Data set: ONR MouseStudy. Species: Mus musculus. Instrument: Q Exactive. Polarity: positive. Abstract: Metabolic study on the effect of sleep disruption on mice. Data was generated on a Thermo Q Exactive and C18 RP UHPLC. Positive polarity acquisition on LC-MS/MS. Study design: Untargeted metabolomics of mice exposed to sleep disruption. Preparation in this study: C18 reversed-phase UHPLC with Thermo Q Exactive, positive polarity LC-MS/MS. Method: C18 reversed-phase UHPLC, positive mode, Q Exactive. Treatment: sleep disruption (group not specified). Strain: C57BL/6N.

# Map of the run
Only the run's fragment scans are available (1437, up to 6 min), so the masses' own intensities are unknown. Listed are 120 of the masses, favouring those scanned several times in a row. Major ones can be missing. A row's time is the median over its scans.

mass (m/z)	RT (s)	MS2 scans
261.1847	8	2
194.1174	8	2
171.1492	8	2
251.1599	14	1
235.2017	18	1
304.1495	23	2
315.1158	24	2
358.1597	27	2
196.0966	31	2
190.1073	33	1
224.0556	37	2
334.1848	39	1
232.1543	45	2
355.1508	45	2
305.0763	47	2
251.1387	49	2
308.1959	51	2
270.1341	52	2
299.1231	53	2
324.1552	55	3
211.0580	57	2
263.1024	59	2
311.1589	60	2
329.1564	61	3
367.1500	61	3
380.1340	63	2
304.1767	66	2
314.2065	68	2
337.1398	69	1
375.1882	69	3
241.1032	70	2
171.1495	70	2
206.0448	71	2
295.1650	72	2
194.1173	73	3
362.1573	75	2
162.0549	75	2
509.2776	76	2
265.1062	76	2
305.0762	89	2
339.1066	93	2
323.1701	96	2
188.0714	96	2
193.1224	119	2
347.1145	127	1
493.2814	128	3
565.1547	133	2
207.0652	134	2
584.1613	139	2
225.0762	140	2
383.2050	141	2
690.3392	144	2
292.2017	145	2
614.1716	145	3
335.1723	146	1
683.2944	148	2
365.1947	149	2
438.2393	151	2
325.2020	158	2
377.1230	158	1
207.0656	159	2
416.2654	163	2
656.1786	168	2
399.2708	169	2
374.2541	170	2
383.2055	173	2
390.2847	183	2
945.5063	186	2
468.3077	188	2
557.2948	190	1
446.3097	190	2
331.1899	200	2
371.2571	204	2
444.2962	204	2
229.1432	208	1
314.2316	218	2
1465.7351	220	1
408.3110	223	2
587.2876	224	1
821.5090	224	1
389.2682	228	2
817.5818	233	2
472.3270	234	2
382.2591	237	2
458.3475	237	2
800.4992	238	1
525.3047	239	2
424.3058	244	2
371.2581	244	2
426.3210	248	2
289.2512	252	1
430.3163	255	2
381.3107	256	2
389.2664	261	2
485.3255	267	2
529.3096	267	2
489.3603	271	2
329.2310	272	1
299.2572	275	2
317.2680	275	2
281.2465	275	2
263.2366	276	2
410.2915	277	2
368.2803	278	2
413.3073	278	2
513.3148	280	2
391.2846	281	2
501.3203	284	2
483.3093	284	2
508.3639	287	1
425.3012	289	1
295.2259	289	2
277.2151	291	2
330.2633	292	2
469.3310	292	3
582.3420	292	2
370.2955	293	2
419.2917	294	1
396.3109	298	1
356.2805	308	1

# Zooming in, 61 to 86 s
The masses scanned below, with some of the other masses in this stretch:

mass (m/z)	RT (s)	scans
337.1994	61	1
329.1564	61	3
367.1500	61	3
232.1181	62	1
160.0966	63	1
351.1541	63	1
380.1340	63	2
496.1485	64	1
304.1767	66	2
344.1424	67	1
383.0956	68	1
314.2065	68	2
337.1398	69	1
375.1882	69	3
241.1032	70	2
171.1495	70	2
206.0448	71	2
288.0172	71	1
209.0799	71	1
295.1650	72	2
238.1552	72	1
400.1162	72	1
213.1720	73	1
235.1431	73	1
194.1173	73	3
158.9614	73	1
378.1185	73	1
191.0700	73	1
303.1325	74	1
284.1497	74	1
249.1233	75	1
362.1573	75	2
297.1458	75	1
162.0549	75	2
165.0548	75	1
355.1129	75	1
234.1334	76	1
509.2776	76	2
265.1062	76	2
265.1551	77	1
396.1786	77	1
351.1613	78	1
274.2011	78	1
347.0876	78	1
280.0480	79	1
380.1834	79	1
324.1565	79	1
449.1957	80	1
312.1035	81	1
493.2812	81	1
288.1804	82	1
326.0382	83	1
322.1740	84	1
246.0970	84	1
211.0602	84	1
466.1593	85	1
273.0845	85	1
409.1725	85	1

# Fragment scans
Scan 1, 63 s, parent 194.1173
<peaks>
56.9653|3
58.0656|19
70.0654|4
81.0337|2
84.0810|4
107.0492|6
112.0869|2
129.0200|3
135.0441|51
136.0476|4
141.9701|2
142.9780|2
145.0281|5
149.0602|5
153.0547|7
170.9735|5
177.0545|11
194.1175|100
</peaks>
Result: Composition C11H16NO2+; not identified further. Estimated probability 1.00.
Fragment ions:
- 58.0656 C3H8N+
- 70.0654 C4H8N+
- 81.0337 C5H5O+
- 84.0810 C5H10N+
- 107.0492 C7H7O+
- 135.0441 C8H7O2+
- 149.0602 C9H9O2+
- 194.1175 C11H16NO2+ precursor

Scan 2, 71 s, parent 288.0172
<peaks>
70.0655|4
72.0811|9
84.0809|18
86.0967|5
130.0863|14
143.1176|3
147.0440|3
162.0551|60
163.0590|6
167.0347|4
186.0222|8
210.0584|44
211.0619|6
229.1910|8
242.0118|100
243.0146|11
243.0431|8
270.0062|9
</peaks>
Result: Ion C10H10NO7S+, likely [M+H]+ of C10H9NO7S; structure open. Estimated probability 0.91.
Fragment ions:
- 162.0551 C9H8NO2+
- 186.0222 C7H8NO3S+
- 242.0118 C9H8NO5S+
- 270.0062 C10H8NO6S+
Structure candidates for C10H9NO7S [M+H]+, most likely first:
- O=C(O)CC1C(=O)Nc2ccc(OS(=O)(=O)O)cc21 (in silico): 0.11
- not listed: 0.89

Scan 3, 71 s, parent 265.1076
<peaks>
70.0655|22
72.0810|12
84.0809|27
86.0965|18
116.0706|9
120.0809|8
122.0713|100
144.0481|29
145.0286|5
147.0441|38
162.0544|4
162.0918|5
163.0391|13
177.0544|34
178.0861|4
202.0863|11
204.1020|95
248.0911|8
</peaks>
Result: Low-mass fragments fit 120.0809 C8H10N+, 116.0706 C5H10NO2+, 86.0965 C5H12N+, 84.0809 C5H10N+, 72.0810 C4H10N+, 70.0655 C4H8N+. Often a marker: 86.0965 (leucine or isoleucine immonium), 84.0809 (lysine or pipecolate immonium), 70.0655 (proline immonium); isomers are possible. Formula: undetermined. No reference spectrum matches.

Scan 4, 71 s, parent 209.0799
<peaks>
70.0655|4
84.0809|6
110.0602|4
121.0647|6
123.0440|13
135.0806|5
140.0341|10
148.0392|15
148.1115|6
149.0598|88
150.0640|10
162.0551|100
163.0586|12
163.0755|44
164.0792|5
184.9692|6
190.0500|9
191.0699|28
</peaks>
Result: Ion C11H13O4+, likely [M+H]+ of C11H12O4; structure open. Estimated probability 0.72.
Fragment ions:
- 121.0647 C8H9O+
- 123.0440 C7H7O2+
- 135.0806 C9H11O+
- 149.0598 C9H9O2+
- 163.0755 C10H11O2+
- 191.0699 C11H11O3+
Structure candidates for C11H12O4 [M+H]+, most likely first:
- 5-(3,4-Dihydroxybenzyl)-4,5-dihydrofuran-2(3H)-one, O=C1CCC(Cc2ccc(O)c(O)c2)O1: 0.25
- 5-(3',5'-dihydroxyphenyl)-gamma-valerolactone, O=C1CCC(Cc2cc(O)cc(O)c2)O1: 0.08
- not listed: 0.67

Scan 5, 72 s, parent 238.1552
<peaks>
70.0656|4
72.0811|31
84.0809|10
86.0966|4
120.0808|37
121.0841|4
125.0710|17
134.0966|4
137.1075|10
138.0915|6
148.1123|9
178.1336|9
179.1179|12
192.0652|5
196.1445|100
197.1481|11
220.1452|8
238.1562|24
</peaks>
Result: Ion C12H20N3O2+, likely [M+H]+ of C12H19N3O2; structure open. Estimated probability 0.79.
Fragment ions:
- 72.0811 C4H10N+
- 84.0809 C5H10N+
- 120.0808 C8H10N+
- 125.0710 C6H9N2O+
- 137.1075 C8H13N2+
- 138.0915 C8H12NO+
- 148.1123 C10H14N+
- 178.1336 C10H16N3+
- 179.1179 C10H15N2O+
- 196.1445 C10H18N3O+
- 220.1452 C12H18N3O+
- 238.1562 C12H20N3O2+ precursor

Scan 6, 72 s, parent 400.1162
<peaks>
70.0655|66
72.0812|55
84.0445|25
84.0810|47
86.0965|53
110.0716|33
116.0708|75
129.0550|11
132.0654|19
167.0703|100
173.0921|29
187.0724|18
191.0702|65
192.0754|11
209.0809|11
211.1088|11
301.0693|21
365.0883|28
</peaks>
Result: Low-mass fragments fit 173.0921 C7H13N2O3+, 132.0654 C5H10NO3+, 129.0550 C6H9O3+, 116.0708 C5H10NO2+, 86.0965 C5H12N+, 84.0810 C5H10N+, 84.0445 C4H6NO+, 72.0812 C4H10N+, 70.0655 C4H8N+. Often a marker: 86.0965 (leucine or isoleucine immonium), 84.0810 (lysine or pipecolate immonium), 84.0445 (glutamate or glutamine fragment); isomers are possible. Formula candidates: C16H22N3O7S+ 0.26. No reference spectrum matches.

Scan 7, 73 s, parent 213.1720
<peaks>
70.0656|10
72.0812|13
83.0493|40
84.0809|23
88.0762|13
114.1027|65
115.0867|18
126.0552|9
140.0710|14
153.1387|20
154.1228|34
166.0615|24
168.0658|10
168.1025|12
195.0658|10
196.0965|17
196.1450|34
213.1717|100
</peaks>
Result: Ion C10H21N4O+, likely [M+H]+ of C10H20N4O; structure open. Estimated probability 0.98.
Fragment ions:
- 70.0656 C4H8N+
- 72.0812 C4H10N+
- 83.0493 C5H7O+
- 84.0809 C5H10N+
- 88.0762 C4H10NO+
- 114.1027 C5H12N3+
- 115.0867 C5H11N2O+
- 153.1387 C9H17N2+
- 154.1228 C9H16NO+
- 196.1450 C10H18N3O+
- 213.1717 C10H21N4O+ precursor
Structure candidates for C10H20N4O [M+H]+, most likely first:
- CC(C)=CC(=O)NCCCCNC(=N)N (in silico): 0.04
- CC=C(C)C(=O)NCCCCNC(=N)N (in silico): 0.03
- CCC=CC(=O)NCCCCNC(=N)N (in silico): 0.03
- not listed: 0.90

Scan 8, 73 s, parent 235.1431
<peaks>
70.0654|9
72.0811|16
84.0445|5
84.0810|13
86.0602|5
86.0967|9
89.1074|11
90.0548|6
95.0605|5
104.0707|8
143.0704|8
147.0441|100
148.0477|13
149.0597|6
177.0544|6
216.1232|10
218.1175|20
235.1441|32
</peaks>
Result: Likely Coumaroyl putrescin, NCCCCNC(=O)C=Cc1ccc(O)cc1 or a close isomer (C13H18N2O2, [M+H]+). Estimated probability 0.76.
Fragment ions:
- 70.0654 C4H8N+
- 72.0811 C4H10N+
- 84.0445 C4H6NO+
- 84.0810 C5H10N+
- 86.0602 C4H8NO+
- 86.0967 C5H12N+
- 89.1074 C4H13N2+
- 90.0548 C3H8NO2+
- 95.0605 C5H7N2+
- 104.0707 C4H10NO2+
- 147.0441 C9H7O2+
- 149.0597 C9H9O2+
- 218.1175 C13H16NO2+
- 235.1441 C13H19N2O2+ precursor
Structure candidates for C13H18N2O2 [M+H]+, most likely first:
- Coumaroyl putrescin, NCCCCNC(=O)C=Cc1ccc(O)cc1: 0.46
- N-(4-aminobutyl)-3-(3-hydroxyphenyl)prop-2-enamide, NCCCCNC(=O)C=Cc1cccc(O)c1: 0.07
- not listed: 0.47

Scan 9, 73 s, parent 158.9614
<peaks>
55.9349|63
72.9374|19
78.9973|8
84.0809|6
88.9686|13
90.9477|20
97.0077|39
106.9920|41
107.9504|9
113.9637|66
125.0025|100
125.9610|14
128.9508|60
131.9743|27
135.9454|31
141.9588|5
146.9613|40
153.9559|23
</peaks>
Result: Likely salt cluster ion. Estimated probability 0.80.

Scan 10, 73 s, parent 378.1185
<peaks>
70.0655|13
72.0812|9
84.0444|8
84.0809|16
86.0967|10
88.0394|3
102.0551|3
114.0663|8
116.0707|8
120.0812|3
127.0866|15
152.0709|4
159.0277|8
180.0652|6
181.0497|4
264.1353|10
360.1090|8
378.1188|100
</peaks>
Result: Mass differences fit H2O to 360.1090. Low-mass fragments fit 152.0709 C8H10NO2+, 120.0812 C8H10N+, 116.0707 C5H10NO2+, 102.0551 C4H8NO2+, 88.0394 C3H6NO2+, 86.0967 C5H12N+, 84.0809 C5H10N+, 84.0444 C4H6NO+, 72.0812 C4H10N+, 70.0655 C4H8N+. Often a marker: 120.0812 (phenylalanine immonium), 86.0967 (leucine or isoleucine immonium), 84.0809 (lysine or pipecolate immonium); isomers are possible. Formula: undetermined. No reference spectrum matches.

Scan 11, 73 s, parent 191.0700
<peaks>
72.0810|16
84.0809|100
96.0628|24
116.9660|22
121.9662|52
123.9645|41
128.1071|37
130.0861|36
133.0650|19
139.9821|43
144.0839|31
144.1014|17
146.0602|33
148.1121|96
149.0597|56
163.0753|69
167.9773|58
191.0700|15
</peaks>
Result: Mass differences fit CO to 163.0753, C2H2O to 149.0597. Low-mass fragments fit 84.0809 C5H10N+, 72.0810 C4H10N+. Often a marker: 84.0809 (lysine or pipecolate immonium); isomers are possible. Formula: undetermined. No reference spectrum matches.

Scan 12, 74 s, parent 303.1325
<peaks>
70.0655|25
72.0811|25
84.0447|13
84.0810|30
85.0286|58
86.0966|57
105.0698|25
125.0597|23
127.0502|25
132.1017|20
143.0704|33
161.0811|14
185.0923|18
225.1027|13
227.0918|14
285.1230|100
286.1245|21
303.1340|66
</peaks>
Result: Best ion formula, uncertain: C16H19N2O4+. This scan alone may not settle the call. Estimated probability 0.73.
Fragment ions:
- 70.0655 C4H8N+
- 72.0811 C4H10N+
- 84.0447 C4H6NO+
- 84.0810 C5H10N+
- 85.0286 C4H5O2+
- 86.0966 C5H12N+
- 105.0698 C8H9+
- 125.0597 C7H9O2+
- 127.0502 C5H7N2O2+
- 132.1017 C6H14NO2+
- 143.0704 C7H11O3+
- 161.0811 C7H13O4+
- 185.0923 C8H13N2O3+
- 225.1027 C14H13N2O+
- 285.1230 C16H17N2O3+
- 303.1340 C16H19N2O4+ precursor

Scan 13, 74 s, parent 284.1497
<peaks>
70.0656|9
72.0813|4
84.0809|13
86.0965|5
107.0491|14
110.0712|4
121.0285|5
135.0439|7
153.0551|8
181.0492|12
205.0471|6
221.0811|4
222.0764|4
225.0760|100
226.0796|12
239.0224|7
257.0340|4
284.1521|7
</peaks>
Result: Ion C14H22NO5+, likely [M]+ of C14H22NO5; structure open. This scan alone may not settle the call. Estimated probability 0.86.
Fragment ions:
- 70.0656 C4H8N+
- 72.0813 C4H10N+
- 84.0809 C5H10N+
- 86.0965 C5H12N+
- 107.0491 C7H7O+
- 121.0285 C7H5O2+
- 135.0439 C8H7O2+
- 153.0551 C8H9O3+
- 181.0492 C9H9O4+
- 221.0811 C12H13O4+
- 225.0760 C11H13O5+
- 284.1521 C14H22NO5+ precursor
Structure candidates for C14H22NO5 [M]+, most likely first:
- COc1cc(C(=O)OCC[N+](C)(C)C)cc(OC)c1O (in silico): 0.17
- not listed: 0.83

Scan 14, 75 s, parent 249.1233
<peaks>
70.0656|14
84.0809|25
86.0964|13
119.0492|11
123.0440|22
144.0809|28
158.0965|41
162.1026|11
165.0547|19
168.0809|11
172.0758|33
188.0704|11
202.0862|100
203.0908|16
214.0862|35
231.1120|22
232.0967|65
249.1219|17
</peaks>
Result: Composition C13H17N2O3+; not identified further. Estimated probability 0.99.
Fragment ions:
- 70.0656 C4H8N+
- 84.0809 C5H10N+
- 86.0964 C5H12N+
- 119.0492 C8H7O+
- 123.0440 C7H7O2+
- 144.0809 C10H10N+
- 158.0965 C11H12N+
- 165.0547 C9H9O3+
- 168.0809 C12H10N+
- 172.0758 C11H10NO+
- 188.0704 C11H10NO2+
- 202.0862 C12H12NO2+
- 214.0862 C13H12NO2+
- 231.1120 C13H15N2O2+
- 232.0967 C13H14NO3+
- 249.1219 C13H17N2O3+ precursor

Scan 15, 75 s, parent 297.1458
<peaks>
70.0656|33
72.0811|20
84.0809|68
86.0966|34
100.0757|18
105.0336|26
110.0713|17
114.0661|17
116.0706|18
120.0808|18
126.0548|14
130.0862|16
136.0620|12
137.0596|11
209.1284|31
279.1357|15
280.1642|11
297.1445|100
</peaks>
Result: Best ion formula, uncertain: C14H21N2O5+. This scan alone may not settle the call. Estimated probability 0.73.
Fragment ions:
- 70.0656 C4H8N+
- 72.0811 C4H10N+
- 84.0809 C5H10N+
- 86.0966 C5H12N+
- 100.0757 C5H10NO+
- 105.0336 C7H5O+
- 116.0706 C5H10NO2+
- 120.0808 C8H10N+
- 126.0548 C6H8NO2+
- 130.0862 C6H12NO2+
- 137.0596 C8H9O2+
- 209.1284 C11H17N2O2+
- 279.1357 C14H19N2O4+
- 297.1445 C14H21N2O5+ precursor

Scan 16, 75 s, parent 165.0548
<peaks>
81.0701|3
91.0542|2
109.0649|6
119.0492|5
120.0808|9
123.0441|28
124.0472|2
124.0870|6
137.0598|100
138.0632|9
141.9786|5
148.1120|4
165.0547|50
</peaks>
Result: Composition C9H9O3+; not identified further. Estimated probability 1.00.
Fragment ions:
- 109.0649 C7H9O+
- 119.0492 C8H7O+
- 123.0441 C7H7O2+
- 137.0598 C8H9O2+
- 165.0547 C9H9O3+ precursor

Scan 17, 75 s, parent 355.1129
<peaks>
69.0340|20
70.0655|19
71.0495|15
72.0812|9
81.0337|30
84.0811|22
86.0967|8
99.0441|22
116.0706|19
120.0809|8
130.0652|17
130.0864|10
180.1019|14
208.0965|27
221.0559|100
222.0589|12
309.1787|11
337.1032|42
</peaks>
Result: Ion C15H19N2O8+, likely [M+H]+ of C15H18N2O8; structure open. This scan alone may not settle the call. Estimated probability 0.84.
Fragment ions:
- 69.0340 C4H5O+
- 70.0655 C4H8N+
- 71.0495 C4H7O+
- 72.0812 C4H10N+
- 81.0337 C5H5O+
- 84.0811 C5H10N+
- 86.0967 C5H12N+
- 99.0441 C5H7O2+
- 116.0706 C5H10NO2+
- 120.0809 C8H10N+
- 130.0652 C9H8N+
- 130.0864 C6H12NO2+
- 180.1019 C10H14NO2+
- 208.0965 C11H14NO3+
- 221.0559 C10H9N2O4+
- 337.1032 C15H17N2O7+

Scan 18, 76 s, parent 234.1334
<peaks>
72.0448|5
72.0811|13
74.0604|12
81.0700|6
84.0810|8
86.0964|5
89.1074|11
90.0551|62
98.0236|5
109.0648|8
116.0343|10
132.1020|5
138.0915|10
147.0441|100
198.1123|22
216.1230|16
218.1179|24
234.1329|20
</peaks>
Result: Ion C10H20NO5+, likely [M+H]+ of C10H19NO5; structure open.

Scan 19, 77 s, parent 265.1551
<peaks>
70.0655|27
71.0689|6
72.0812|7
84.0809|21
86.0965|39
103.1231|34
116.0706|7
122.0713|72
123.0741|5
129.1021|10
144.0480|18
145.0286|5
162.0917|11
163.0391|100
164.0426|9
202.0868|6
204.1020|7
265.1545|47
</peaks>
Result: Best ion formula, uncertain: C14H21N2O3+. Estimated probability 0.58.
Fragment ions:
- 70.0655 C4H8N+
- 72.0812 C4H10N+
- 84.0809 C5H10N+
- 86.0965 C5H12N+
- 103.1231 C5H15N2+
- 116.0706 C5H10NO2+
- 129.1021 C6H13N2O+
- 145.0286 C9H5O2+
- 162.0917 C10H12NO+
- 163.0391 C9H7O3+
- 202.0868 C12H12NO2+
- 204.1020 C12H14NO2+
- 265.1545 C14H21N2O3+ precursor
Structure candidates for C14H20N2O3 [M+H]+, most likely first:
- N-(5-aminopentyl)-3-(3,4-dihydroxyphenyl)prop-2-enamide, NCCCCCNC(=O)C=Cc1ccc(O)c(O)c1 (in silico): 0.11
- not listed: 0.89

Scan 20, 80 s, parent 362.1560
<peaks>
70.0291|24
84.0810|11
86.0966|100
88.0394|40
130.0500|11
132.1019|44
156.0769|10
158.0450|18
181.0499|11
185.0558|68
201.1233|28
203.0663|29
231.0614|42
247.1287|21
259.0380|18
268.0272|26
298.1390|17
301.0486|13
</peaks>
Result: Ion C14H24N3O8+, likely [M+H]+ of C14H23N3O8; structure open. Estimated probability 0.96.
Fragment ions:
- 70.0291 C3H4NO+
- 84.0810 C5H10N+
- 86.0966 C5H12N+
- 88.0394 C3H6NO2+
- 130.0500 C5H8NO3+
- 132.1019 C6H14NO2+
- 156.0769 C6H10N3O2+
- 158.0450 C6H8NO4+
- 181.0499 C9H9O4+
- 185.0558 C7H9N2O4+
- 201.1233 C9H17N2O3+
- 203.0663 C7H11N2O5+
- 231.0614 C8H11N2O6+
- 247.1287 C10H19N2O5+
- 298.1390 C13H20N3O5+
Structure candidates for C14H23N3O8 [M+H]+, most likely first:
- Asp-Asp-Ile, CCC(C)C(NC(=O)C(CC(=O)O)NC(=O)C(N)CC(=O)O)C(=O)O: 0.12
- Asp-Asp-Leu, CC(C)CC(NC(=O)C(CC(=O)O)NC(=O)C(N)CC(=O)O)C(=O)O: 0.11
- not listed: 0.77

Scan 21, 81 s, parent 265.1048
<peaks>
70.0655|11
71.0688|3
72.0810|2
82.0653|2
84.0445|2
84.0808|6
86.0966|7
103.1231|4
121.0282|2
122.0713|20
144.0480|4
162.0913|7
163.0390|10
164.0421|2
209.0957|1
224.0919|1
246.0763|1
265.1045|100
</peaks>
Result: Low-mass fragments fit 103.1231 C5H15N2+, 86.0966 C5H12N+, 84.0808 C5H10N+, 84.0445 C4H6NO+, 82.0653 C5H8N+, 72.0810 C4H10N+, 70.0655 C4H8N+. Often a marker: 86.0966 (leucine or isoleucine immonium), 84.0808 (lysine or pipecolate immonium), 70.0655 (proline immonium); isomers are possible. Formula: undetermined. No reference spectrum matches.

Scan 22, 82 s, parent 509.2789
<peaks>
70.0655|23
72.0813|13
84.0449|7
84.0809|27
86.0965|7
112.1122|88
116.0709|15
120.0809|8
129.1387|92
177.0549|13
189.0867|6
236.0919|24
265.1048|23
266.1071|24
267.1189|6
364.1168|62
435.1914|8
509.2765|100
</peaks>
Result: Ion C28H37N4O5+, likely [M+H]+ of C28H36N4O5; structure open. This scan alone may not settle the call. Estimated probability 0.78.
Fragment ions:
- 70.0655 C4H8N+
- 72.0813 C4H10N+
- 84.0449 C4H6NO+
- 84.0809 C5H10N+
- 86.0965 C5H12N+
- 112.1122 C7H14N+
- 116.0709 C5H10NO2+
- 120.0809 C8H10N+
- 129.1387 C7H17N2+
- 177.0549 C10H9O3+
- 189.0867 C7H13N2O4+
- 236.0919 C12H14NO4+
- 265.1048 C12H15N3O4+•
- 435.1914 C25H27N2O5+
- 509.2765 C28H37N4O5+ precursor

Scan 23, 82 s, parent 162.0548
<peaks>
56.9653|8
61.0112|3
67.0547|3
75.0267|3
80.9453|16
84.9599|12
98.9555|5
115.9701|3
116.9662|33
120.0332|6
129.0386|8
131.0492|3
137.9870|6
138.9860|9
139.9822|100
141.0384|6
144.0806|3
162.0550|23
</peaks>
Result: Composition C9H8NO2+; not identified further. This scan alone may not settle the call. Much of the strong signal is not assigned to this ion.

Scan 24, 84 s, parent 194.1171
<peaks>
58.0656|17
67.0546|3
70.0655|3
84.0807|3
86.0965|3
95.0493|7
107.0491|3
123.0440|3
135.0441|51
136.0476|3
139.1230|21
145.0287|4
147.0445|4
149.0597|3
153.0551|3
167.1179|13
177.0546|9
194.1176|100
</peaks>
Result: Ion C11H16NO2+, likely [M+H]+ of C11H15NO2; structure open. Estimated probability 0.81.
Fragment ions:
- 58.0656 C3H8N+
- 67.0546 C5H7+
- 70.0655 C4H8N+
- 84.0807 C5H10N+
- 86.0965 C5H12N+
- 95.0493 C6H7O+
- 107.0491 C7H7O+
- 123.0440 C7H7O2+
- 135.0441 C8H7O2+
- 149.0597 C9H9O2+
- 194.1176 C11H16NO2+ precursor

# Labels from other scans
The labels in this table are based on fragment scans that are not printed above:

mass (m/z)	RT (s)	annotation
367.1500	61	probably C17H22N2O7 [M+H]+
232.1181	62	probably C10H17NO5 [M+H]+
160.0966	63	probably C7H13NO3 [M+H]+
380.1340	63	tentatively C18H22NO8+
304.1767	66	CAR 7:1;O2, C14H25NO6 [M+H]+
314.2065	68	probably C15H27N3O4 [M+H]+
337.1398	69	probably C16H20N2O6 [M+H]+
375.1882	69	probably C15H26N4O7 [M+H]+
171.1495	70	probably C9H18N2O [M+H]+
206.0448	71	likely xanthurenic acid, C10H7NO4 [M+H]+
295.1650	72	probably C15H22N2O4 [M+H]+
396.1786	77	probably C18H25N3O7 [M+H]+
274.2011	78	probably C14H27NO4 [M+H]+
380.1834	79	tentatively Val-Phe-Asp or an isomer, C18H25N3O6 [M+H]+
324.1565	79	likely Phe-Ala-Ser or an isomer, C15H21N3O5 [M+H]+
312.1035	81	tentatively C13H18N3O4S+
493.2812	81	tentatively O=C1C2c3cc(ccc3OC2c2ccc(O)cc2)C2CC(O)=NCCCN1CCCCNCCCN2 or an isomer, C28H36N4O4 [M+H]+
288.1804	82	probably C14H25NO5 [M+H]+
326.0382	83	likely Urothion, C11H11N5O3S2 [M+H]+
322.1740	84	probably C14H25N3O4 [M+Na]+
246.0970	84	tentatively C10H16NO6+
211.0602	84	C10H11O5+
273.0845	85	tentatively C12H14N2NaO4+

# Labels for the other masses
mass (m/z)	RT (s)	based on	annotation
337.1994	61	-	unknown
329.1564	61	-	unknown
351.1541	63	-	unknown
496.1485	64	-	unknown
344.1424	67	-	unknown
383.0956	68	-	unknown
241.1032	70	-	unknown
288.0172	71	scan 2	probably C10H9NO7S [M+H]+
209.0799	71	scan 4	probably C11H12O4 [M+H]+
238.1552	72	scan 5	probably C12H19N3O2 [M+H]+
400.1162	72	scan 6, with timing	probably [M+K]+ of the molecule that gives 362.1573 (C14H23N3O8)
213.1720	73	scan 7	probably C10H20N4O [M+H]+
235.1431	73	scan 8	likely Coumaroyl putrescin or an isomer, C13H18N2O2 [M+H]+
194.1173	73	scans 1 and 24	probably C11H15NO2 [M+H]+
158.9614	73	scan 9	probably a salt cluster ion
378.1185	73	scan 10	unknown
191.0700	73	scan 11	unknown
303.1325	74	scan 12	tentatively C16H19N2O4+
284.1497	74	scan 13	probably C14H22NO5 [M]+
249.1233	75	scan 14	C13H17N2O3+
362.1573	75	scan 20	probably C14H23N3O8 [M+H]+
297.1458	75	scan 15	tentatively C14H21N2O5+
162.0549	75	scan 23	probably C9H8NO2+ (the spectrum may be mixed)
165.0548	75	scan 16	C9H9O3+
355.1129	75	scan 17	probably C15H18N2O8 [M+H]+
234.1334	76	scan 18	probably C10H19NO5 [M+H]+
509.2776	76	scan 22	probably C28H36N4O5 [M+H]+
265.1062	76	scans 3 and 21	unknown
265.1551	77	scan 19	tentatively C14H21N2O3+
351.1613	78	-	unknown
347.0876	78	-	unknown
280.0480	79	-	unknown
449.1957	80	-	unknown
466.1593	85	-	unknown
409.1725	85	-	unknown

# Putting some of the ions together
- At 75 s, 2 masses probably come from one molecule, C14H23N3O8: 362.1573 [M+H]+ and 400.1162 [M+K]+.